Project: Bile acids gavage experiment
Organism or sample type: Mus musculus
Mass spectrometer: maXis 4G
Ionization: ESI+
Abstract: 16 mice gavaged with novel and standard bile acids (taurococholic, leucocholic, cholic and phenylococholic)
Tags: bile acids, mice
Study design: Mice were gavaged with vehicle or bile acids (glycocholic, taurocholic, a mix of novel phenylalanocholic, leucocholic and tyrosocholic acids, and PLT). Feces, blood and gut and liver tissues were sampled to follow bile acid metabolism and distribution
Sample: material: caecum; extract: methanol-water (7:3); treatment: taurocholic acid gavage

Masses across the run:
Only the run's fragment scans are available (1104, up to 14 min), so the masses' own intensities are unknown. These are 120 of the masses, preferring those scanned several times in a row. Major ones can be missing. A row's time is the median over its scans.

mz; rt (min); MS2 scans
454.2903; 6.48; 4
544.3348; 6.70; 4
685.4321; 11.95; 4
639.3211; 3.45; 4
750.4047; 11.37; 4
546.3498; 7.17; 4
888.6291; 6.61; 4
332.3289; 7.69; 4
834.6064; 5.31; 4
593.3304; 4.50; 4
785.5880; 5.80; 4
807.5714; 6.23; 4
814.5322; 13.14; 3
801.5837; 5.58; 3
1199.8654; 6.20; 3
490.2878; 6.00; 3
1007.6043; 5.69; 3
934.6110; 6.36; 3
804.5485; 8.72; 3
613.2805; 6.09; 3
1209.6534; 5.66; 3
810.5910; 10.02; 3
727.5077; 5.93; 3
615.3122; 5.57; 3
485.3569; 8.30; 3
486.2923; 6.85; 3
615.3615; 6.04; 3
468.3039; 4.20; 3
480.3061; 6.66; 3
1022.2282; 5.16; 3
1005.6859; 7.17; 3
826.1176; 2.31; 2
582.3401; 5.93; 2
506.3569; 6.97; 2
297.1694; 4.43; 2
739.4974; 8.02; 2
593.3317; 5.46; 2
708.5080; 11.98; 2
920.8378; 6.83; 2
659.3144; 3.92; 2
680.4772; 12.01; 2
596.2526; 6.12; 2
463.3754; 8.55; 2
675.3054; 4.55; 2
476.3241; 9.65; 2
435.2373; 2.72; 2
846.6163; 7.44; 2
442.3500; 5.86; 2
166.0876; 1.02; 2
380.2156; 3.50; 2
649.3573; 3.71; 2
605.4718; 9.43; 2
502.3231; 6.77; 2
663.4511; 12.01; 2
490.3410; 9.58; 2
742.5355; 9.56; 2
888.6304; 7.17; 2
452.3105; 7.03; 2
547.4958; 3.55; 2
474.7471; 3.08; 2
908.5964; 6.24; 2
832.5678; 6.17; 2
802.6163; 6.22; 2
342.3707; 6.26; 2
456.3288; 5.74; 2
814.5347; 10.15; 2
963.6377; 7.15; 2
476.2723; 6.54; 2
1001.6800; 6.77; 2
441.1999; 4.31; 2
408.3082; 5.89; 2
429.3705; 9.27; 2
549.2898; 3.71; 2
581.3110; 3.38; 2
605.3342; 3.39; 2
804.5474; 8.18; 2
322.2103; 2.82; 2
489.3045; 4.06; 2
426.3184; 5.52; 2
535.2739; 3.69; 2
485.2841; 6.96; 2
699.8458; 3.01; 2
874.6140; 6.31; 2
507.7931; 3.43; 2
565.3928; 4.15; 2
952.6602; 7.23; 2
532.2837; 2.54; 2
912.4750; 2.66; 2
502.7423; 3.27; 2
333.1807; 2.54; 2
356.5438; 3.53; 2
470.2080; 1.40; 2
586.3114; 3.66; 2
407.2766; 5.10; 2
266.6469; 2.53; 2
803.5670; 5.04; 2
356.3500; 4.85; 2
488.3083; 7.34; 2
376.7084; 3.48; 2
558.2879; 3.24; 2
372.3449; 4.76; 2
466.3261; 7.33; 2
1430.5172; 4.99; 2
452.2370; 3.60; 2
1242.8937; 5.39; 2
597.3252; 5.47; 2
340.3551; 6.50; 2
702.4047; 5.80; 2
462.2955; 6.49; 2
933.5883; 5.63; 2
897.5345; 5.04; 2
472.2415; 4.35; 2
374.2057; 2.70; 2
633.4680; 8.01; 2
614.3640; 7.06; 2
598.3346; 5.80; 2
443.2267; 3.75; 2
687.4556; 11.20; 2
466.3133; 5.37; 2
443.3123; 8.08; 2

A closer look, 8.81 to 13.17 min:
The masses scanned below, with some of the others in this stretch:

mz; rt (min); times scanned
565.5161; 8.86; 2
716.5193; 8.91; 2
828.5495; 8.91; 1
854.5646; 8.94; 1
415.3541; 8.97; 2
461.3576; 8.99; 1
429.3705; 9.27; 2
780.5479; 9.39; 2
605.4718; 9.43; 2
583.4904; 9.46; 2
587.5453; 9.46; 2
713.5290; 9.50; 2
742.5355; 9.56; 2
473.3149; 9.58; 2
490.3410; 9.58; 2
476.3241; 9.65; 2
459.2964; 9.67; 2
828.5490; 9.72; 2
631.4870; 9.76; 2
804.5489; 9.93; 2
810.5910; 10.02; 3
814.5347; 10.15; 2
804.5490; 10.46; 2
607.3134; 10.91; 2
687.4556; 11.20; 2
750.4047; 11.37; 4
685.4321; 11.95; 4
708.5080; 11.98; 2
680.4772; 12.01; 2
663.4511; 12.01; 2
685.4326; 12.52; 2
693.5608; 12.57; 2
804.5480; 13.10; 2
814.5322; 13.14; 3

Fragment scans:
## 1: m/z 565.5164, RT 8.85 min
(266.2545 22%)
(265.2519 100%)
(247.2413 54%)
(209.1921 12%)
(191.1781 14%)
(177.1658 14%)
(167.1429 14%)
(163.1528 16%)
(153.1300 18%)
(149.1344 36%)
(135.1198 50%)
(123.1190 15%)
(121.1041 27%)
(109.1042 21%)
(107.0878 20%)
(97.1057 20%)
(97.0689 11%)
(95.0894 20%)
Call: Ion formula C36H69O4+; adduct and structure open. A better scan would help confirm this. Some main peaks are unassigned, so the spectrum may be mixed.

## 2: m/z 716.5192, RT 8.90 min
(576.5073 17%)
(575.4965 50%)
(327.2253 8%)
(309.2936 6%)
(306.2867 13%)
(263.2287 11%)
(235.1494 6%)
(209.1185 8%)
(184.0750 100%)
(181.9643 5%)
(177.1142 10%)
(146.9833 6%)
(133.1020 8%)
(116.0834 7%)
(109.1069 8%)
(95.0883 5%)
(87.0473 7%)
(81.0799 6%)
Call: Peaks explained: 209.1185 C12H17O3+, 184.0750 C12H10NO+, 133.1020 C10H13+. Ion formula C39H75NO8P+; adduct and structure open. Class: Glycerophospholipids.

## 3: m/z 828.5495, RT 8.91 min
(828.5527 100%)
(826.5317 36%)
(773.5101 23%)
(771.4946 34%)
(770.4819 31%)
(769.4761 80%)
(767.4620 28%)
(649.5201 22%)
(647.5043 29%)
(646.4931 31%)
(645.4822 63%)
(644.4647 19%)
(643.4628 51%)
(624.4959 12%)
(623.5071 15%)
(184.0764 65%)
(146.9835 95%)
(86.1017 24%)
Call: Assigned product ions: 769.4761 C43H71NaO8P+, 184.0764 C12H10NO+, 146.9835 C4H4O4P+. Tentatively the lipid PC 38:6 (C46H80NO8P, [M+Na]+).

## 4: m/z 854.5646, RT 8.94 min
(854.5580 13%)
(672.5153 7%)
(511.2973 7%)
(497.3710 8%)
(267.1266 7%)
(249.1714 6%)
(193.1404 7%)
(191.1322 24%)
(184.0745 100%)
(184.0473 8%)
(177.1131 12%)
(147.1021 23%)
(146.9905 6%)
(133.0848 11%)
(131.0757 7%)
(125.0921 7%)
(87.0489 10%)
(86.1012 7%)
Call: Assigned ions: 511.2973 C31H44O4P+, 249.1714 C12H25O5+, 184.0745 C5H15NO4P+, 147.1021 C7H15O3+. Lipid: PC 42:10 (C50H80NO8P, [M+H]+).

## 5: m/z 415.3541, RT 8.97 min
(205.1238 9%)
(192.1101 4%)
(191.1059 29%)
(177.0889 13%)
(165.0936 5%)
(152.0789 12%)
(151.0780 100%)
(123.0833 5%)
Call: Ion formula probably C28H47O2+. A better scan would help confirm this. Some main peaks are unassigned, so the spectrum may be mixed.

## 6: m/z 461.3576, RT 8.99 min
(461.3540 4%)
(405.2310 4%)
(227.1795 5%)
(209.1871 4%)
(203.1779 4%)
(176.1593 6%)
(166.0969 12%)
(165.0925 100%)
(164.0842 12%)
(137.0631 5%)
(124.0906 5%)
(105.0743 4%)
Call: Ion formula probably C27H50NaO4+. Another ion of the same compound would help confirm this.

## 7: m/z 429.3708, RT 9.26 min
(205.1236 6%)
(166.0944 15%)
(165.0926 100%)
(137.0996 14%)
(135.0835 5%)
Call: Ion formula probably C29H49O2+. A better scan would help confirm this.

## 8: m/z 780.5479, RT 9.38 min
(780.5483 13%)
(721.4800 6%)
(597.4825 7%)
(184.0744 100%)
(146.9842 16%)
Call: Assigned product ions: 721.4800 C39H71NaO8P+, 146.9842 C4H4O4P+. Ion formula probably C42H80NNaO8P+. Class: Glycerophospholipids.

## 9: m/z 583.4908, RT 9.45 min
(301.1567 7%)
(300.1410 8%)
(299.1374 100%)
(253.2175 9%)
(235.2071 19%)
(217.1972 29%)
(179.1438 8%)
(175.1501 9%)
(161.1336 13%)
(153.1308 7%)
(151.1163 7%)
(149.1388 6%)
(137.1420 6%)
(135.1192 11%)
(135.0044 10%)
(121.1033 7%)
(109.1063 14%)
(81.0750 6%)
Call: By mass alone: 161.1336 C12H17+, 149.1388 C5H17N4O+.

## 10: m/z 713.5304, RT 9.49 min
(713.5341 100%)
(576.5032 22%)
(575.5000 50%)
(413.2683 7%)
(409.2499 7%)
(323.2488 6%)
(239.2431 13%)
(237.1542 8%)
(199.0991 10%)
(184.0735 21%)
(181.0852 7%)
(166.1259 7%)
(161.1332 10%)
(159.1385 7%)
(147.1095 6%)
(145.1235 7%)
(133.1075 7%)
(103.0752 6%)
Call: By mass alone: 161.1332 C12H17+, 145.1235 C8H17O2+.

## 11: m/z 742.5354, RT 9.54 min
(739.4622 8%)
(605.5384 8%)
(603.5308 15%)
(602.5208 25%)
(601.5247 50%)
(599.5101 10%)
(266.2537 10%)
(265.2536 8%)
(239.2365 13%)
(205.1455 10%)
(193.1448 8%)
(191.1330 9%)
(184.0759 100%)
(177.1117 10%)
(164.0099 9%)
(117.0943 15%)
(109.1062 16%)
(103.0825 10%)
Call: Lipid: PE 36:3 (C41H76NO8P, [M+H]+).

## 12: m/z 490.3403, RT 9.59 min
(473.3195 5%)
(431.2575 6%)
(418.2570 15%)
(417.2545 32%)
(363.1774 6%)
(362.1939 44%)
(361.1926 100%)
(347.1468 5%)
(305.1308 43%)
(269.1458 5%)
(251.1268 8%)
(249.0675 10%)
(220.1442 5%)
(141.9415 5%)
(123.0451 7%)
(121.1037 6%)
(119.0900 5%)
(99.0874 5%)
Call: Assigned ions: 417.2545 C25H38O3P+, 361.1926 C21H30O3P+, 305.1308 C17H22O3P+. Ion formula probably C29H49NO3P+.
Possible structures for C29H45O3P [M+NH4]+ (probability): CC(C)(C)c1ccc(OP(C)(=O)Oc2ccc(C(C)(C)C)cc2C(C)(C)C)c(C(C)(C)C)c1: 0.24 | bis(2,4-ditert-butylphenyl) methyl phosphite, COP(Oc1ccc(C(C)(C)C)cc1C(C)(C)C)Oc1ccc(C(C)(C)C)cc1C(C)(C)C: 0.07 | none of these: 0.69

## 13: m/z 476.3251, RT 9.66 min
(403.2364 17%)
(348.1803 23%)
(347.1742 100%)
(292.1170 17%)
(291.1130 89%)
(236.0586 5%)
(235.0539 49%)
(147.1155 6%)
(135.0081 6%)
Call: Likely formula C30H41N3O2 ([M+H]+, ion C30H42N3O2+). A better scan would help confirm this.
Possible structures for C30H38N2O2 [M+NH4]+ (probability): Elacestrant, CCNCCc1ccc(CN(CC)c2cc(OC)ccc2C2CCc3cc(O)ccc3C2)cc1: 0.13 | none of these: 0.87

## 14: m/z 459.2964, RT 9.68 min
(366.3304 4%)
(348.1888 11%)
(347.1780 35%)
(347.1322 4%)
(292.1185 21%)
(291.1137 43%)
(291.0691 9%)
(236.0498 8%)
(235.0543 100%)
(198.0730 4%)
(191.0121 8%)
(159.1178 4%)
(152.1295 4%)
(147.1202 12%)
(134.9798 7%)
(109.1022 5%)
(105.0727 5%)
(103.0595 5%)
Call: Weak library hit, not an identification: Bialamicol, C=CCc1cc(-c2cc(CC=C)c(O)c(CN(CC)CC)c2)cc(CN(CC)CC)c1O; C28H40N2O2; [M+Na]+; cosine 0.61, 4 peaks.

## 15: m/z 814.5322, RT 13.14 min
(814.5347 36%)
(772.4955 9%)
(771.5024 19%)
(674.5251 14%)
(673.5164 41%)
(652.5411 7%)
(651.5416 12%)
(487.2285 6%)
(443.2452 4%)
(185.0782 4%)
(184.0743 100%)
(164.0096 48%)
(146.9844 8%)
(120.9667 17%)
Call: Assigned product ions: 772.4955 C42H72NNaO8P+, 164.0096 C2H8NNaO4P+, 146.9844 C4H4O4P+. Ion formula C45H78NNaO8P+; adduct and structure open. Class: Glycerophospholipids.

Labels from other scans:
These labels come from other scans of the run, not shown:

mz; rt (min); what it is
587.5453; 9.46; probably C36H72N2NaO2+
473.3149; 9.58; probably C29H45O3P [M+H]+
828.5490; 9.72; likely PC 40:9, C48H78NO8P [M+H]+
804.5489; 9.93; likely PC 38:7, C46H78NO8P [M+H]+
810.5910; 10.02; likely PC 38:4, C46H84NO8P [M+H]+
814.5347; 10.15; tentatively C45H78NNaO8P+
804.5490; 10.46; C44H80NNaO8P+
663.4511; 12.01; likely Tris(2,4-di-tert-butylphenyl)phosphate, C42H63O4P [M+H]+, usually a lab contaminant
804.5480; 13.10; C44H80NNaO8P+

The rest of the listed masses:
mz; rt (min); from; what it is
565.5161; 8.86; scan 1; probably C36H69O4+ (the spectrum may be mixed)
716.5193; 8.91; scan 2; C39H75NO8P+
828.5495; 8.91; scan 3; tentatively PC 38:6, C46H80NO8P [M+Na]+
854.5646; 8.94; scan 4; PC 42:10, C50H80NO8P [M+H]+
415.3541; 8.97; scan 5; tentatively C28H47O2+ (the spectrum may be mixed)
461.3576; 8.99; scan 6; tentatively C27H50NaO4+
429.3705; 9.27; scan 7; tentatively C29H49O2+
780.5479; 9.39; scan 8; tentatively C42H80NNaO8P+
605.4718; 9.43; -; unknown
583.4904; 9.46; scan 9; unknown
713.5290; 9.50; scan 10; unknown
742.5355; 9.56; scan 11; PE 36:3, C41H76NO8P [M+H]+
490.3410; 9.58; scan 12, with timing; probably [M+NH4]+ of the molecule that gives 473.3149 (C29H45O3P)
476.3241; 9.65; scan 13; probably C30H41N3O2 [M+H]+
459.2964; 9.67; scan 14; unknown
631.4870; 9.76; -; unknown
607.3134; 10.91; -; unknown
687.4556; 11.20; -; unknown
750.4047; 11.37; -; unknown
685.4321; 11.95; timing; probably [M+Na]+ of the molecule that gives 663.4511 (likely Tris(2,4-di-tert-butylphenyl)phosphate), usually a lab contaminant
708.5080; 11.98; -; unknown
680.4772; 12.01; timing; probably [M+NH4]+ of the molecule that gives 663.4511 (likely Tris(2,4-di-tert-butylphenyl)phosphate), usually a lab contaminant
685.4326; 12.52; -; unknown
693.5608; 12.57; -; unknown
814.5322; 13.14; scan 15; C45H78NNaO8P+

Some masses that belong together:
- At 9.58 min, 2 masses probably come from one molecule, C29H45O3P: 473.3149 [M+H]+ and 490.3410 [M+NH4]+.
- At 12.01 min, 3 masses probably come from one molecule, likely Tris(2,4-di-tert-butylphenyl)phosphate (C42H63O4P), usually a lab contaminant: 663.4511 [M+H]+, 685.4321 [M+Na]+ and 680.4772 [M+NH4]+.